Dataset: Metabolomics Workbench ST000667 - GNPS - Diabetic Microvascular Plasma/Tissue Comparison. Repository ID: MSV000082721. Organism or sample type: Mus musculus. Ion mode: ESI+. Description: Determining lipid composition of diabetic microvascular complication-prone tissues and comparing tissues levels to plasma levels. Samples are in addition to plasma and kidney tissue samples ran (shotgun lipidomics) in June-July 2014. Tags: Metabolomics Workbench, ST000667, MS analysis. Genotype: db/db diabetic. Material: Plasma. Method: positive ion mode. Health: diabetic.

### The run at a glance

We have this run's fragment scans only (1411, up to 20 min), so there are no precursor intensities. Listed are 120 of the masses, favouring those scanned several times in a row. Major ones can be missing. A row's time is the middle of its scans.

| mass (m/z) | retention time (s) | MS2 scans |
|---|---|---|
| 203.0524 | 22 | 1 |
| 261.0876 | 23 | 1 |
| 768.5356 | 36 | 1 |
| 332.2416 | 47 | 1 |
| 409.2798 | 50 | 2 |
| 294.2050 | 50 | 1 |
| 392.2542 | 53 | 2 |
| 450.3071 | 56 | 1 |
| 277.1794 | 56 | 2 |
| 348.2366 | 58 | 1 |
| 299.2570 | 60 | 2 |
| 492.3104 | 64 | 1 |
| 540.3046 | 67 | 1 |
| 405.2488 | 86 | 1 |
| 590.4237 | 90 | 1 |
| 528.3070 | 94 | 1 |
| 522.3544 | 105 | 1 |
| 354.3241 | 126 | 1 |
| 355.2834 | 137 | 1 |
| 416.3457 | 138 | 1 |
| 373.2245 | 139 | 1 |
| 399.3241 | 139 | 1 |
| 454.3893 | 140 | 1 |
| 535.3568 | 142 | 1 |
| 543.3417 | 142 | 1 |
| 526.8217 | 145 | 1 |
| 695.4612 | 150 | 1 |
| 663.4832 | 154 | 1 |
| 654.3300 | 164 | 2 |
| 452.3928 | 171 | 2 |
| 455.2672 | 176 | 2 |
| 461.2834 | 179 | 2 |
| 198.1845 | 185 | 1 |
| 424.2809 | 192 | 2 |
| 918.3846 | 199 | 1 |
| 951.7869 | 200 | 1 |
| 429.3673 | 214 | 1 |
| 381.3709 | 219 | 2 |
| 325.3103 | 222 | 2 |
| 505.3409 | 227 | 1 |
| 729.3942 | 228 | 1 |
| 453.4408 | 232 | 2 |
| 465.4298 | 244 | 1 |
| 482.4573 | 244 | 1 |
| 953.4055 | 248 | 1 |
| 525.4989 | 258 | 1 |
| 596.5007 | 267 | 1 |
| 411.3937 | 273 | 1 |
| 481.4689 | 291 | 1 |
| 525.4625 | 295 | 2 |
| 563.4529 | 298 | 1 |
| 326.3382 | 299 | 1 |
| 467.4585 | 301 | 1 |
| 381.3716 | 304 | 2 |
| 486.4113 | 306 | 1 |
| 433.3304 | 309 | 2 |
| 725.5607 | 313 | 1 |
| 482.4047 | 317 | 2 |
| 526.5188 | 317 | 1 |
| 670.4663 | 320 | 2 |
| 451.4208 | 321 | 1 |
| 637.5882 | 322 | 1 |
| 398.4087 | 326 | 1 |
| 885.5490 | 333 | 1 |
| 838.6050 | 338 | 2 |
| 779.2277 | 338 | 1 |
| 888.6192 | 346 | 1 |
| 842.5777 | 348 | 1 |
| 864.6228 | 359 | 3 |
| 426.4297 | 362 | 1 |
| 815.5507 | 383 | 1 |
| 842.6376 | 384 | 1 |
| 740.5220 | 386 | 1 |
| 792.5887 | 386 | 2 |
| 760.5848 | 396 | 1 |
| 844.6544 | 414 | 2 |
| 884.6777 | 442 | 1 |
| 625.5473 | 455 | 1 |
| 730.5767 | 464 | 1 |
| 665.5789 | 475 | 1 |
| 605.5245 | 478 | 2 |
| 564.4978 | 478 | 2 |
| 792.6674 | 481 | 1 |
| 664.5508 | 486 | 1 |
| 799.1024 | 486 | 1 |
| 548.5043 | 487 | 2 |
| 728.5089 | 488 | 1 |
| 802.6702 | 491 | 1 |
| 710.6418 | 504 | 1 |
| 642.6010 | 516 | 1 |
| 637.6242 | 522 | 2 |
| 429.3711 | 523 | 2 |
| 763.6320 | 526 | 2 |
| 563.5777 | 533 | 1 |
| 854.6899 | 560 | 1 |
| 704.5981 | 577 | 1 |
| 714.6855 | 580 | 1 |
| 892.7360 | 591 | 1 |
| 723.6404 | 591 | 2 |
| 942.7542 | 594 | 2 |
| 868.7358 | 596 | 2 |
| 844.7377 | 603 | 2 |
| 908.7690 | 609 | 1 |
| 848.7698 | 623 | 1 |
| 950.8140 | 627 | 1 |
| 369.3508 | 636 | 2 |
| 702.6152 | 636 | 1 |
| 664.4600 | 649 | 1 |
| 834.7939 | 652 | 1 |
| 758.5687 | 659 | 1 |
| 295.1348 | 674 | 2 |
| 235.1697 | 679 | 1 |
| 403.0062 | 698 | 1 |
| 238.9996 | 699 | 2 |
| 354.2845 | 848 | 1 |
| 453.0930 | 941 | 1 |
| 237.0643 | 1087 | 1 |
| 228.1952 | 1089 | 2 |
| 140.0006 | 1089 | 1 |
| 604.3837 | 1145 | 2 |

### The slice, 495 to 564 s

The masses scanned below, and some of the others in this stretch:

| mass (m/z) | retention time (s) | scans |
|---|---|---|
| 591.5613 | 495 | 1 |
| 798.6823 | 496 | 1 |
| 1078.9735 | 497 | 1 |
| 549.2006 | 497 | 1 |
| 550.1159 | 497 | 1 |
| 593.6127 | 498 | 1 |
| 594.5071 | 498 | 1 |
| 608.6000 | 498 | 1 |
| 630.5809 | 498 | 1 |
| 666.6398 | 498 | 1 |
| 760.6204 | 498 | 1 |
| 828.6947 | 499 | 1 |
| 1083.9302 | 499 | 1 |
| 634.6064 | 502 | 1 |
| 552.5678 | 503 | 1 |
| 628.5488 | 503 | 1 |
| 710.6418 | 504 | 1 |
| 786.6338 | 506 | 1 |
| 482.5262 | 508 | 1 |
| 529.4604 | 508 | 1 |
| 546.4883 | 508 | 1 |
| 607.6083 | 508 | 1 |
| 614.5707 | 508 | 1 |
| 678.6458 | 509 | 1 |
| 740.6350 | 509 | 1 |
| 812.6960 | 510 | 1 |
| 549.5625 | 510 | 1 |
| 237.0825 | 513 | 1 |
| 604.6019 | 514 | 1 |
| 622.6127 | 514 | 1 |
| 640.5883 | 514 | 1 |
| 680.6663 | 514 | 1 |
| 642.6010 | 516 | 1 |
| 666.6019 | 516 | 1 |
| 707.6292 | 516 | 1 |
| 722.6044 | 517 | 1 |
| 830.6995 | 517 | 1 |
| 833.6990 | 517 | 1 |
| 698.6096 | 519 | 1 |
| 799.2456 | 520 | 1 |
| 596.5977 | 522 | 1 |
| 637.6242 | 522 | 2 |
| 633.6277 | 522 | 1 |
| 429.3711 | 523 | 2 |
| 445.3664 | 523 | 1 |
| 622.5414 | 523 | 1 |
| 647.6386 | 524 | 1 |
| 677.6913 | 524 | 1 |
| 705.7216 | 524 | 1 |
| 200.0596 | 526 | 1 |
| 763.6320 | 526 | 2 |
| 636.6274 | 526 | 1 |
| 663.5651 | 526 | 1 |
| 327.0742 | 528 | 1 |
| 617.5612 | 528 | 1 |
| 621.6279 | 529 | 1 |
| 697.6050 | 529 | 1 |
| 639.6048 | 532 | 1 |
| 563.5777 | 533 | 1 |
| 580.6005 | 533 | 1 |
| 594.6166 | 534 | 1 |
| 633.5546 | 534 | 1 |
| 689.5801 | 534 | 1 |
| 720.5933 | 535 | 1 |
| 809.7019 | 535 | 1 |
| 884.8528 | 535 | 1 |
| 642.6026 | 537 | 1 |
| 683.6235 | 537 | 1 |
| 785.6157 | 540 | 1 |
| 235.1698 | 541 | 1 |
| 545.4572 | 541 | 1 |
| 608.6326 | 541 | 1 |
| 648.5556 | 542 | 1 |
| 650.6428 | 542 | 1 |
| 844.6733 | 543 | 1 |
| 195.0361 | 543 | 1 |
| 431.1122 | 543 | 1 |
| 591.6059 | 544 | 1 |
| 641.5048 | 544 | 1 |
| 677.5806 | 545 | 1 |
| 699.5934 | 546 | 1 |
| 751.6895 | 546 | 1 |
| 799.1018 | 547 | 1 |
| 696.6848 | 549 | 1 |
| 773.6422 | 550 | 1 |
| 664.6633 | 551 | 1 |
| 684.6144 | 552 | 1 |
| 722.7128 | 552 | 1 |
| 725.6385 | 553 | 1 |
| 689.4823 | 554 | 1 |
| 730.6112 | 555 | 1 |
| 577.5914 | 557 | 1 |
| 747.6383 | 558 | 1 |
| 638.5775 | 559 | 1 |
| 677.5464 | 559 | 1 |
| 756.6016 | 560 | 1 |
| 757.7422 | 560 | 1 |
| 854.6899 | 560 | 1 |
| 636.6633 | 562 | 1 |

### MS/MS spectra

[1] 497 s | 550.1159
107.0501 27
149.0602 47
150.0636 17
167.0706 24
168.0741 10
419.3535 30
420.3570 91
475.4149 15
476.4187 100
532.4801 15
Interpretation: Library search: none. No confident formula. Small ions: 107.0501 C7H7O+.

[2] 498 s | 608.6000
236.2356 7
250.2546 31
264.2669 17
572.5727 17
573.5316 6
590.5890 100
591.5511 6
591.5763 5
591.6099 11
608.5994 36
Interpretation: Ion C39H78NO3+, likely [M+H]+ of C39H77NO3; structure open. (p = 0.97).
Peaks:
608.5994 precursor
591.5763 C39H75O3+
590.5890 C39H76NO2+
250.2546 C17H32N+

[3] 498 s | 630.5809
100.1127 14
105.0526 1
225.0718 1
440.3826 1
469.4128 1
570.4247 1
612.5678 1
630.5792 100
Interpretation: Comes out with scan 2, and together they fit one molecule, C39H77NO3, as [M+H]+ there and [M+Na]+ here. Lipid Cer 39:1;O2 (C39H77NO3, [M+Na]+); chains and positions are not fixed. Another ion of the same compound would help confirm this. (p = 0.92).
Peaks:
630.5792 precursor
612.5678 C39H75NNaO2+
100.1127 C6H14N+

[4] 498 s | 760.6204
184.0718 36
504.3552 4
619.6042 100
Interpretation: Best ion formula, uncertain: C43H87NO7P+. (p = 0.82).
Peaks:
619.6042 C41H79O3+

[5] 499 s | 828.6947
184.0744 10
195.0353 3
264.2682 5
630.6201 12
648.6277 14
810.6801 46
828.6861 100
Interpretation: Best formula C48H93NO9 as [M+H]+; not identified further.
Peaks:
828.6861 precursor
810.6801 C48H92NO8+
648.6277 C42H82NO3+
630.6201 C42H80NO2+
264.2682 C18H34N+

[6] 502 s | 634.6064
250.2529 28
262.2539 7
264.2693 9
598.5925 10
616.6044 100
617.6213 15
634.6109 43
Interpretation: Ion C41H80NO3+, likely [M+H]+ of C41H79NO3; structure open. (p = 0.98).
Peaks:
634.6109 precursor
616.6044 C41H78NO2+
598.5925 C41H76NO+
264.2693 C18H34N+
262.2539 C18H32N+
250.2529 C17H32N+

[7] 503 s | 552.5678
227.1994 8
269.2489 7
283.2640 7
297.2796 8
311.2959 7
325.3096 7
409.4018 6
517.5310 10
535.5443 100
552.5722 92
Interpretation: Best ion formula, uncertain: C36H74NO2+. (p = 0.64).
Peaks:
552.5722 precursor
535.5443 C36H71O2+
325.3096 C21H41O2+
311.2959 C20H39O2+
297.2796 C19H37O2+
283.2640 C18H35O2+
269.2489 C17H33O2+

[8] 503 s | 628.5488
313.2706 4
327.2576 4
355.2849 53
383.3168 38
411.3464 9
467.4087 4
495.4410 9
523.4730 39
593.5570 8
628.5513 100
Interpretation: triacylglycerol; TG 34:0; C37H70O6; [M+NH4]+.
Peaks:
628.5513 precursor
523.4730 C33H63O4+
495.4410 C31H59O4+
467.4087 C29H55O4+
411.3464 C25H47O4+
383.3168 C23H43O4+
355.2849 C21H39O4+

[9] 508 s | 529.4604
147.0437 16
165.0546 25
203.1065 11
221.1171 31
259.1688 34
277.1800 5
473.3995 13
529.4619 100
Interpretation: [M+H]+ of C35H60O3; a weak lead is CCCCCCCCCCCCCCCCCCOC(=O)C=Cc1cc(C(C)(C)C)c(O)c(C(C)(C)C)c1 or something close to it. (p = 0.69).
Peaks:
529.4619 precursor
473.3995 C31H53O3+
277.1800 C17H25O3+
259.1688 C17H23O2+
221.1171 C13H17O3+
203.1065 C13H15O2+
165.0546 C9H9O3+
147.0437 C9H7O2+

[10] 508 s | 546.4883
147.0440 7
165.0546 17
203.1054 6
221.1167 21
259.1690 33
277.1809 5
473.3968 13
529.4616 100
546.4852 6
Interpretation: Appears at about the same time as scan 9, and the two masses fit one molecule, C35H60O3, as [M+H]+ there and [M+NH4]+ here. So this ion is probably C35H64NO3+.
Peaks:
546.4852 precursor
529.4616 C35H61O3+
473.3968 C31H53O3+
277.1809 C17H25O3+
259.1690 C17H23O2+
221.1167 C13H17O3+
165.0546 C9H9O3+
147.0440 C9H7O2+

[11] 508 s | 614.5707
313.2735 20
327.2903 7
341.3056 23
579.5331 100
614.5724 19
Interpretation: [M+NH4]+ of DG 34:0, C37H72O5 (rule-based lipid annotation). Sum composition; the individual chains are not resolved.
Peaks:
614.5724 precursor
579.5331 C37H71O4+
341.3056 C21H41O3+
327.2903 C20H39O3+
313.2735 C19H37O3+

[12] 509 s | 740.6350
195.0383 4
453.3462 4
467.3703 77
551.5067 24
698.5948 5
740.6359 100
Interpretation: Composition C44H86NO7+; not identified further.

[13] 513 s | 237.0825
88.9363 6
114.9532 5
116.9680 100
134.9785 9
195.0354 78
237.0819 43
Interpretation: Likely inorganic or metal-containing ion. (p = 0.93)

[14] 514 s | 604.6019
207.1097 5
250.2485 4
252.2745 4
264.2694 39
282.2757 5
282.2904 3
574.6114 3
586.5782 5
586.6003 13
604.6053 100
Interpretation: Best ion formula, uncertain: C40H78NO2+. (p = 0.82). Likely class: Sphingolipids.
Peaks:
604.6053 precursor
264.2694 C18H34N+

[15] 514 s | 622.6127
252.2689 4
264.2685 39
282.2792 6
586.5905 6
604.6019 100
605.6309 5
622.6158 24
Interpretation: Fragments are those of a ceramide. Mass fits Cer 18:1;O2/22:0, C40H79NO3, as [M+H]+. Double-bond positions are not determined.
Peaks:
622.6158 precursor
604.6019 C40H78NO2+
586.5905 C40H76NO+
282.2792 C18H36NO+
264.2685 C18H34N+
252.2689 C17H34N+

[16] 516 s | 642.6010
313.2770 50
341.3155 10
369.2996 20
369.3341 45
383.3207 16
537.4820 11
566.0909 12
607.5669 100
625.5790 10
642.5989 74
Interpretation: The ion is best explained as C39H80NO5+.
Peaks:
642.5989 precursor
625.5790 C39H77O5+
607.5669 C39H75O4+
313.2770 C22H35N+•

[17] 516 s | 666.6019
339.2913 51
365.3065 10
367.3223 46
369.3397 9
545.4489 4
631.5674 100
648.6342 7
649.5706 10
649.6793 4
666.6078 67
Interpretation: Lipid: DG 18:1_20:1 (C41H76O5, [M+NH4]+).
Peaks:
666.6078 precursor
631.5674 C41H75O4+
369.3397 C23H45O3+
367.3223 C23H43O3+
365.3065 C23H41O3+
339.2913 C21H39O3+

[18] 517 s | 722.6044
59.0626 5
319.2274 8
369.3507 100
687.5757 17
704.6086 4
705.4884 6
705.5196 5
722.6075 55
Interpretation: Lipid CE 20:4;O2 (C47H76O4, [M+NH4]+); chains and positions are not fixed. (p = 0.91).
Peaks:
722.6075 precursor
687.5757 C47H75O3+
369.3507 C27H45+
319.2274 C20H31O3+

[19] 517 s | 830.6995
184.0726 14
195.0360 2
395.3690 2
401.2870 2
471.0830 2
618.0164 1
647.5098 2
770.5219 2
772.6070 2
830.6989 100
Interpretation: Level 3: PC O-40:1 | C48H96NO7P | [M+H]+.
Peaks:
830.6989 precursor
395.3690 C29H47+
184.0726 C5H15NO4P+

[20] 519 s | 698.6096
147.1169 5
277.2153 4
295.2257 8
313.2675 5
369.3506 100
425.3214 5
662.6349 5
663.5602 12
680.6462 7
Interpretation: Ion C45H80NO4+, likely [M+NH4]+ of C45H76O4; structure open. (p = 0.90). Likely class: Steroids and steroid derivatives.
Peaks:
369.3506 C27H45+
295.2257 C18H31O3+
277.2153 C18H29O2+
147.1169 C11H15+

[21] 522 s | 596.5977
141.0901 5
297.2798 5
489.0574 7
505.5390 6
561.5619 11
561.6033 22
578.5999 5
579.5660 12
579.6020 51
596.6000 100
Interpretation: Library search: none. No confident formula. Mass differences fit H2O + NH3 to 561.5619, C3H9NO2 to 505.5390.

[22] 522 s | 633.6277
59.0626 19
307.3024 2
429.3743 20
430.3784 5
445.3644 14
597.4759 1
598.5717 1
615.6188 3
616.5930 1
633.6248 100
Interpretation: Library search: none. No confident formula. Mass differences fit H2O to 615.6188.

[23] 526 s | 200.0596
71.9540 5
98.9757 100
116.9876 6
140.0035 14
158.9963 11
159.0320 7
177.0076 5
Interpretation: Reads as calcium adduct ion (CaC7H14NO3+). (p = 0.58)

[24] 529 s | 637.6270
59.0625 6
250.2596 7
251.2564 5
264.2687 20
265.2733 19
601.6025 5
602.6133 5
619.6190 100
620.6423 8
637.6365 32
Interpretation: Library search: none. Ranked ion formulas (unconfirmed): C40H81N2O3+ 0.70; C45H81O+ 0.12. The first would be C40H80N2O3 as [M+H]+. Assuming C40H81N2O3+: fragments: 619.6190 C40H79N2O2+, 601.6025 C40H77N2O+, 264.2687 C18H34N+. Mass differences fit H2O to 619.6190.

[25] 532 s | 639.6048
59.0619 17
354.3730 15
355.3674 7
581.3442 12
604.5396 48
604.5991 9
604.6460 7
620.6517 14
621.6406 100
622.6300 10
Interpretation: Best ion formula, uncertain: C42H80NaO2+. Another ion of the same compound would help confirm this.

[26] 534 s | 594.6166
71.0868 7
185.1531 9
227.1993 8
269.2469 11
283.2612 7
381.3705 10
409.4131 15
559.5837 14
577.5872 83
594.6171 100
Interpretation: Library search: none. No confident formula. Mass differences fit H2O + NH3 to 559.5837. Small ions: 71.0868 C5H11+.

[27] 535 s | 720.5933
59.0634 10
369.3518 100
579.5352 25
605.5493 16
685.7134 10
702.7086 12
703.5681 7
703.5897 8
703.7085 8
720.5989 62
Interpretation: Tentatively CCCCCC(O)C=CC1C(=O)C=CC1CC=CCCCC(=O)OC1CCC2(C)C(=CCC3C2CCC2(C)C(C(C)CCCC(C)C)CCC32)C1 (C47H74O4, [M+NH4]+). (p = 0.67). Likely class: Steroids and steroid derivatives.
Structure candidates for C47H74O4 [M+NH4]+, most likely first:
0.67 CCCCCC(O)C=CC1C(=O)C=CC1CC=CCCCC(=O)OC1CCC2(C)C(=CCC3C2CCC2(C)C(C(C)CCCC(C)C)CCC32)C1
0.33 something else
Peaks:
720.5989 precursor
703.5681 C47H75O4+
605.5493 C39H73O4+
579.5352 C37H71O4+
369.3518 C27H45+

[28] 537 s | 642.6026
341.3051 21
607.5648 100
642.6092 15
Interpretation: Best ion formula, uncertain: C39H80NO5+.
Peaks:
642.6092 precursor
607.5648 C39H75O4+
341.3051 C21H41O3+

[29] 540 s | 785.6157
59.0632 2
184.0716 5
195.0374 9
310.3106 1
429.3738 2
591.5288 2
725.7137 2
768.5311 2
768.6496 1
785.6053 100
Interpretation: Probably PC O-36:4, C44H82NO7P, as [M+NH4]+. (p = 0.73).
Peaks:
429.3738 C29H49O2+
310.3106 C20H40NO+

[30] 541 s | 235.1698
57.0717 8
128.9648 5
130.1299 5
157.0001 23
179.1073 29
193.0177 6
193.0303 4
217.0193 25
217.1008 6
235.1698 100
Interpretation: [M+H]+ of C15H22O2; a weak lead is 3,5-Ditert-butyl-4-hydroxybenzaldehyde, CC(C)(C)c1cc(C=O)cc(C(C)(C)C)c1O or something close to it.

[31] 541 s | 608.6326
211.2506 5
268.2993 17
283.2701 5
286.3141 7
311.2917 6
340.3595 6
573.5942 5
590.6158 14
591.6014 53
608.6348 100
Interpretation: Best ion formula, uncertain: C40H82NO2+. A better scan would help confirm this.

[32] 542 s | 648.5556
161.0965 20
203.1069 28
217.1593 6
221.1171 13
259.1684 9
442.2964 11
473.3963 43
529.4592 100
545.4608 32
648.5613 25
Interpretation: Best ion formula, uncertain: C40H74NO5+. (p = 0.59).
Peaks:
648.5613 precursor
529.4592 C35H61O3+
259.1684 C17H23O2+
221.1171 C13H17O3+
217.1593 C15H21O+
203.1069 C13H15O2+
161.0965 C11H13O+

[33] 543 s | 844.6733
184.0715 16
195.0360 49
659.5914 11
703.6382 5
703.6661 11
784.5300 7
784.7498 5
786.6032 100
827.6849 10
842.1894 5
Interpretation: Composition C48H95NO8P+; not identified further. A better scan would help confirm this. (p = 0.93).
Peaks:
786.6032 C44H85NO8P+
703.6661 C46H87O4+
703.6382 C42H88O5P+

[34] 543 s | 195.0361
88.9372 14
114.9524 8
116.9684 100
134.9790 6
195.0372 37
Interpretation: Likely inorganic or metal-containing ion. (p = 0.80)

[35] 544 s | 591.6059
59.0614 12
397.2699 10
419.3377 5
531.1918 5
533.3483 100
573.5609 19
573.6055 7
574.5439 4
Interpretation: Best ion formula, uncertain: C40H79O2+. Another ion of the same compound would help confirm this.

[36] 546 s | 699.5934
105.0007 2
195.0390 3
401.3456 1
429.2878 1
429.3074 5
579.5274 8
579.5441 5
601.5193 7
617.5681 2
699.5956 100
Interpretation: Likely inorganic or metal-containing ion. (p = 0.80)

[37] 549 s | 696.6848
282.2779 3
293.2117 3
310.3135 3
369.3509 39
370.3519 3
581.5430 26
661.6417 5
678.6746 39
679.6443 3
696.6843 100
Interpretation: Tentatively the lipid Cer 44:0;O3 (C44H89NO4, [M+H]+). (p = 0.61).
Peaks:
696.6843 precursor
678.6746 C44H88NO3+
369.3509 C27H45+
282.2779 C18H36NO+

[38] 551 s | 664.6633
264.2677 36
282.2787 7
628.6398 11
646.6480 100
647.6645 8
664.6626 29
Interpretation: Ion C43H86NO3+, likely [M+H]+ of C43H85NO3; structure open. A better scan would help confirm this. (p = 0.74).
Peaks:
664.6626 precursor
646.6480 C43H84NO2+
628.6398 C43H82NO+
282.2787 C18H36NO+
264.2677 C18H34N+

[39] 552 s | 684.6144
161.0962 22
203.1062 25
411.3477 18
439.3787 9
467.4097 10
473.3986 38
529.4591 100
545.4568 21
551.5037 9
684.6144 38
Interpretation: Composition C41H82NO6+; not identified further. Some main peaks are unassigned, so the spectrum may be mixed.

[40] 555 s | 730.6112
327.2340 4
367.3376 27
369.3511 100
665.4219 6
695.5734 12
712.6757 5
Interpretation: Probably CE 22:6;O, C49H76O3, as [M+NH4]+. (p = 0.83).
Peaks:
695.5734 C49H75O2+
369.3511 C27H45+
367.3376 C27H43+
327.2340 C22H31O2+

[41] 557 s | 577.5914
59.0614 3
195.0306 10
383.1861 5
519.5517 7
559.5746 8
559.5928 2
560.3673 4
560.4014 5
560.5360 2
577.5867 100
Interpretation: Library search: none. No confident formula. Small ions: 59.0614 C2H7N2+.

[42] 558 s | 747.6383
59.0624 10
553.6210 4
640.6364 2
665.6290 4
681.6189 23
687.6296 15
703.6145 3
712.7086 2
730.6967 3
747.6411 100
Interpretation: Best ion formula, uncertain: C49H83N2O3+. Another ion of the same compound would help confirm this. (p = 0.85).
Peaks:
747.6411 precursor
703.6145 C47H79N2O2+
687.6296 C48H81NO+•
681.6189 C46H81O3+
665.6290 C46H81O2+

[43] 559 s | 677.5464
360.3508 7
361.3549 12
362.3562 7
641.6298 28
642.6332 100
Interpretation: Likely inorganic or metal-containing ion. (p = 0.80)

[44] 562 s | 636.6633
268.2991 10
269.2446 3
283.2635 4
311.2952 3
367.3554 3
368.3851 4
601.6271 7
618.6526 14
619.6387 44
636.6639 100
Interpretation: Composition C42H86NO2+; not identified further. A better scan would help confirm this. (p = 0.94).
Peaks:
636.6639 precursor
619.6387 C42H83O2+
618.6526 C42H84NO+
601.6271 C42H81O+
367.3554 C24H47O2+
311.2952 C20H39O2+
283.2635 C18H35O2+
268.2991 C18H38N+

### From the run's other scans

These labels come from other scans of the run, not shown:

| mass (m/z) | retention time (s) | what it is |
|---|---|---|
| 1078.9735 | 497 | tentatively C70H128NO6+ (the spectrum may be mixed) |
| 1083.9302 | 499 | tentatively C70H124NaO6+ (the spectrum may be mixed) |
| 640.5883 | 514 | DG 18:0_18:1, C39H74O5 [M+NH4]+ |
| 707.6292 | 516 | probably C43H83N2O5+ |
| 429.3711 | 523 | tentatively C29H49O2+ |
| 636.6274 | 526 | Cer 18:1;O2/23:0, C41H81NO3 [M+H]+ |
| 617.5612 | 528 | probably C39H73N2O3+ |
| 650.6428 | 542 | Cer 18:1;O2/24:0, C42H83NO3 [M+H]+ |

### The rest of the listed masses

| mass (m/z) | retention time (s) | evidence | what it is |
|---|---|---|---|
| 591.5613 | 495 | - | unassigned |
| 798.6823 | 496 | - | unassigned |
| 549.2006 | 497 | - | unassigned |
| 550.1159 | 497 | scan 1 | unassigned |
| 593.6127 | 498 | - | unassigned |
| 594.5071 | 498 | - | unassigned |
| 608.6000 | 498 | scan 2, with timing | probably [M+H]+ of the molecule that gives 630.5809 (likely Cer 39:1;O2) |
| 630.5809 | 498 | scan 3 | likely Cer 39:1;O2, C39H77NO3 [M+Na]+ |
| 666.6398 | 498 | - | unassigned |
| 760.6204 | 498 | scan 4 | tentatively C43H87NO7P+ |
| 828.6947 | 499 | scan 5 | probably C48H93NO9 [M+H]+ |
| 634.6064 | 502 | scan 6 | probably C41H79NO3 [M+H]+ |
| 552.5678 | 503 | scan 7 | tentatively C36H74NO2+ |
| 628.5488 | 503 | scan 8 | TG 34:0, C37H70O6 [M+NH4]+ |
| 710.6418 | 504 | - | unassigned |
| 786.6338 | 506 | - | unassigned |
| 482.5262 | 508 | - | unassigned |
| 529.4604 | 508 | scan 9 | tentatively CCCCCCCCCCCCCCCCCCOC(=O)C=Cc1cc(C(C)(C)C)c(O)c(C(C)(C)C)c1 or an isomer, C35H60O3 [M+H]+, usually a lab contaminant |
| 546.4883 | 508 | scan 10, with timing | probably [M+NH4]+ of the molecule that gives 529.4604 (C35H60O3), usually a lab contaminant |
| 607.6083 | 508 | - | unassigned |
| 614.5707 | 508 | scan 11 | DG 34:0, C37H72O5 [M+NH4]+ |
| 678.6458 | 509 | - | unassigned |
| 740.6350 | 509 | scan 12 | probably C44H86NO7+ |
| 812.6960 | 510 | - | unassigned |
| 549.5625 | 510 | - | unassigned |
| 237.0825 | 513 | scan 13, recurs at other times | probably an inorganic or metal-containing ion (perhaps background, or a peak's tail) |
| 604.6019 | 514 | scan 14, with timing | probably [M+H-H2O]+ of the molecule that gives 622.6127 (Cer 18:1;O2/22:0) |
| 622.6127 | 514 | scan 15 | Cer 18:1;O2/22:0, C40H79NO3 [M+H]+ |
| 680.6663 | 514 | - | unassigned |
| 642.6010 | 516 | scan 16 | C39H80NO5+ |
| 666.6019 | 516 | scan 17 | DG 18:1_20:1, C41H76O5 [M+NH4]+ |
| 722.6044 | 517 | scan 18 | CE 20:4;O2, C47H76O4 [M+NH4]+ |
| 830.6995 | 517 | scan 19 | PC O-40:1, C48H96NO7P [M+H]+ |
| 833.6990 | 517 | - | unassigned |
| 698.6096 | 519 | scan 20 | probably C45H76O4 [M+NH4]+ |
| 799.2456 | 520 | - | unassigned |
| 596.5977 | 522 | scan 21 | unassigned |
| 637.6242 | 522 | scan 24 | unassigned |
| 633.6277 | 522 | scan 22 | unassigned |
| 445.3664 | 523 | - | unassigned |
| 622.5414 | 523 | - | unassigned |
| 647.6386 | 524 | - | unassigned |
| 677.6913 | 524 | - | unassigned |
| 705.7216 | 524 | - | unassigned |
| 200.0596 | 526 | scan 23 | probably a calcium adduct ion |
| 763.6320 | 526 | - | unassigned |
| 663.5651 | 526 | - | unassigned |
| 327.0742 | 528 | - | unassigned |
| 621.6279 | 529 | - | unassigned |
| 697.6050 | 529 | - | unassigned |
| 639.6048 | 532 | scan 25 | tentatively C42H80NaO2+ |
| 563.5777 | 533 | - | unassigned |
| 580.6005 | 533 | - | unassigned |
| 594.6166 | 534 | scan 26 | unassigned |
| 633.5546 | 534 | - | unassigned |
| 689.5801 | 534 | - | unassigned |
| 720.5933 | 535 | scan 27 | tentatively CCCCCC(O)C=CC1C(=O)C=CC1CC=CCCCC(=O)OC1CCC2(C)C(=CCC3C2CCC2(C)C(C(C)CCCC(C)C)CCC32)C1, C47H74O4 [M+NH4]+ |
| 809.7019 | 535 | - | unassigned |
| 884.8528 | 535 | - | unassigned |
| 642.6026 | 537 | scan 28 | tentatively C39H80NO5+ |
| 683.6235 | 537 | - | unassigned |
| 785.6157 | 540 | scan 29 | likely PC O-36:4, C44H82NO7P [M+NH4]+ |
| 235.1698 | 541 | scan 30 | tentatively 3,5-Ditert-butyl-4-hydroxybenzaldehyde or an isomer, C15H22O2 [M+H]+, usually a lab contaminant |
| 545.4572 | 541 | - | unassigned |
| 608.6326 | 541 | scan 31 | tentatively C40H82NO2+ |
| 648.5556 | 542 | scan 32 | tentatively C40H74NO5+ |
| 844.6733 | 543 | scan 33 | probably C48H95NO8P+ |
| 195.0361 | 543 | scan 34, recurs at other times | probably an inorganic or metal-containing ion (perhaps background, or a peak's tail) |
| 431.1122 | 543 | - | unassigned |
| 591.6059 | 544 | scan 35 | tentatively C40H79O2+ |
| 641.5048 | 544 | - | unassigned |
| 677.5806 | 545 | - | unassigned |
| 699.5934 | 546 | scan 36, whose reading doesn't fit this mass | unassigned |
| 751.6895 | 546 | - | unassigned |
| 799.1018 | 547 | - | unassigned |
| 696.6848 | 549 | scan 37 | tentatively Cer 44:0;O3, C44H89NO4 [M+H]+ |
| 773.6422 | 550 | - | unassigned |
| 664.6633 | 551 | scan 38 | probably C43H85NO3 [M+H]+ |
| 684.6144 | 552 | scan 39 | probably C41H82NO6+ (the spectrum may be mixed) |
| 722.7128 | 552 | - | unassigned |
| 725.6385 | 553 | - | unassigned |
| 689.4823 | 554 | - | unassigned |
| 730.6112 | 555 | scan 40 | likely CE 22:6;O, C49H76O3 [M+NH4]+ |
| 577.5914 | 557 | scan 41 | unassigned |
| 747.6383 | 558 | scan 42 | tentatively C49H83N2O3+ |
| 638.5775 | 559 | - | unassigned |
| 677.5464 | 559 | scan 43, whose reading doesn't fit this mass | unassigned |
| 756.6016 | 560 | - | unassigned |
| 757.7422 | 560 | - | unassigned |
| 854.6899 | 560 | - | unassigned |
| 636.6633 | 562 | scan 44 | probably C42H86NO2+ |

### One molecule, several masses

- At 498 s, 2 masses probably come from one molecule, likely Cer 39:1;O2 (C39H77NO3): 630.5809 [M+Na]+ and 608.6000 [M+H]+.
- At 508 s, 2 masses probably come from one molecule, tentatively CCCCCCCCCCCCCCCCCCOC(=O)C=Cc1cc(C(C)(C)C)c(O)c(C(C)(C)C)c1 or an isomer (C35H60O3), usually a lab contaminant: 529.4604 [M+H]+ and 546.4883 [M+NH4]+.
- At 514 s, 2 masses probably come from one molecule, Cer 18:1;O2/22:0 (C40H79NO3): 622.6127 [M+H]+ and 604.6019 [M+H-H2O]+.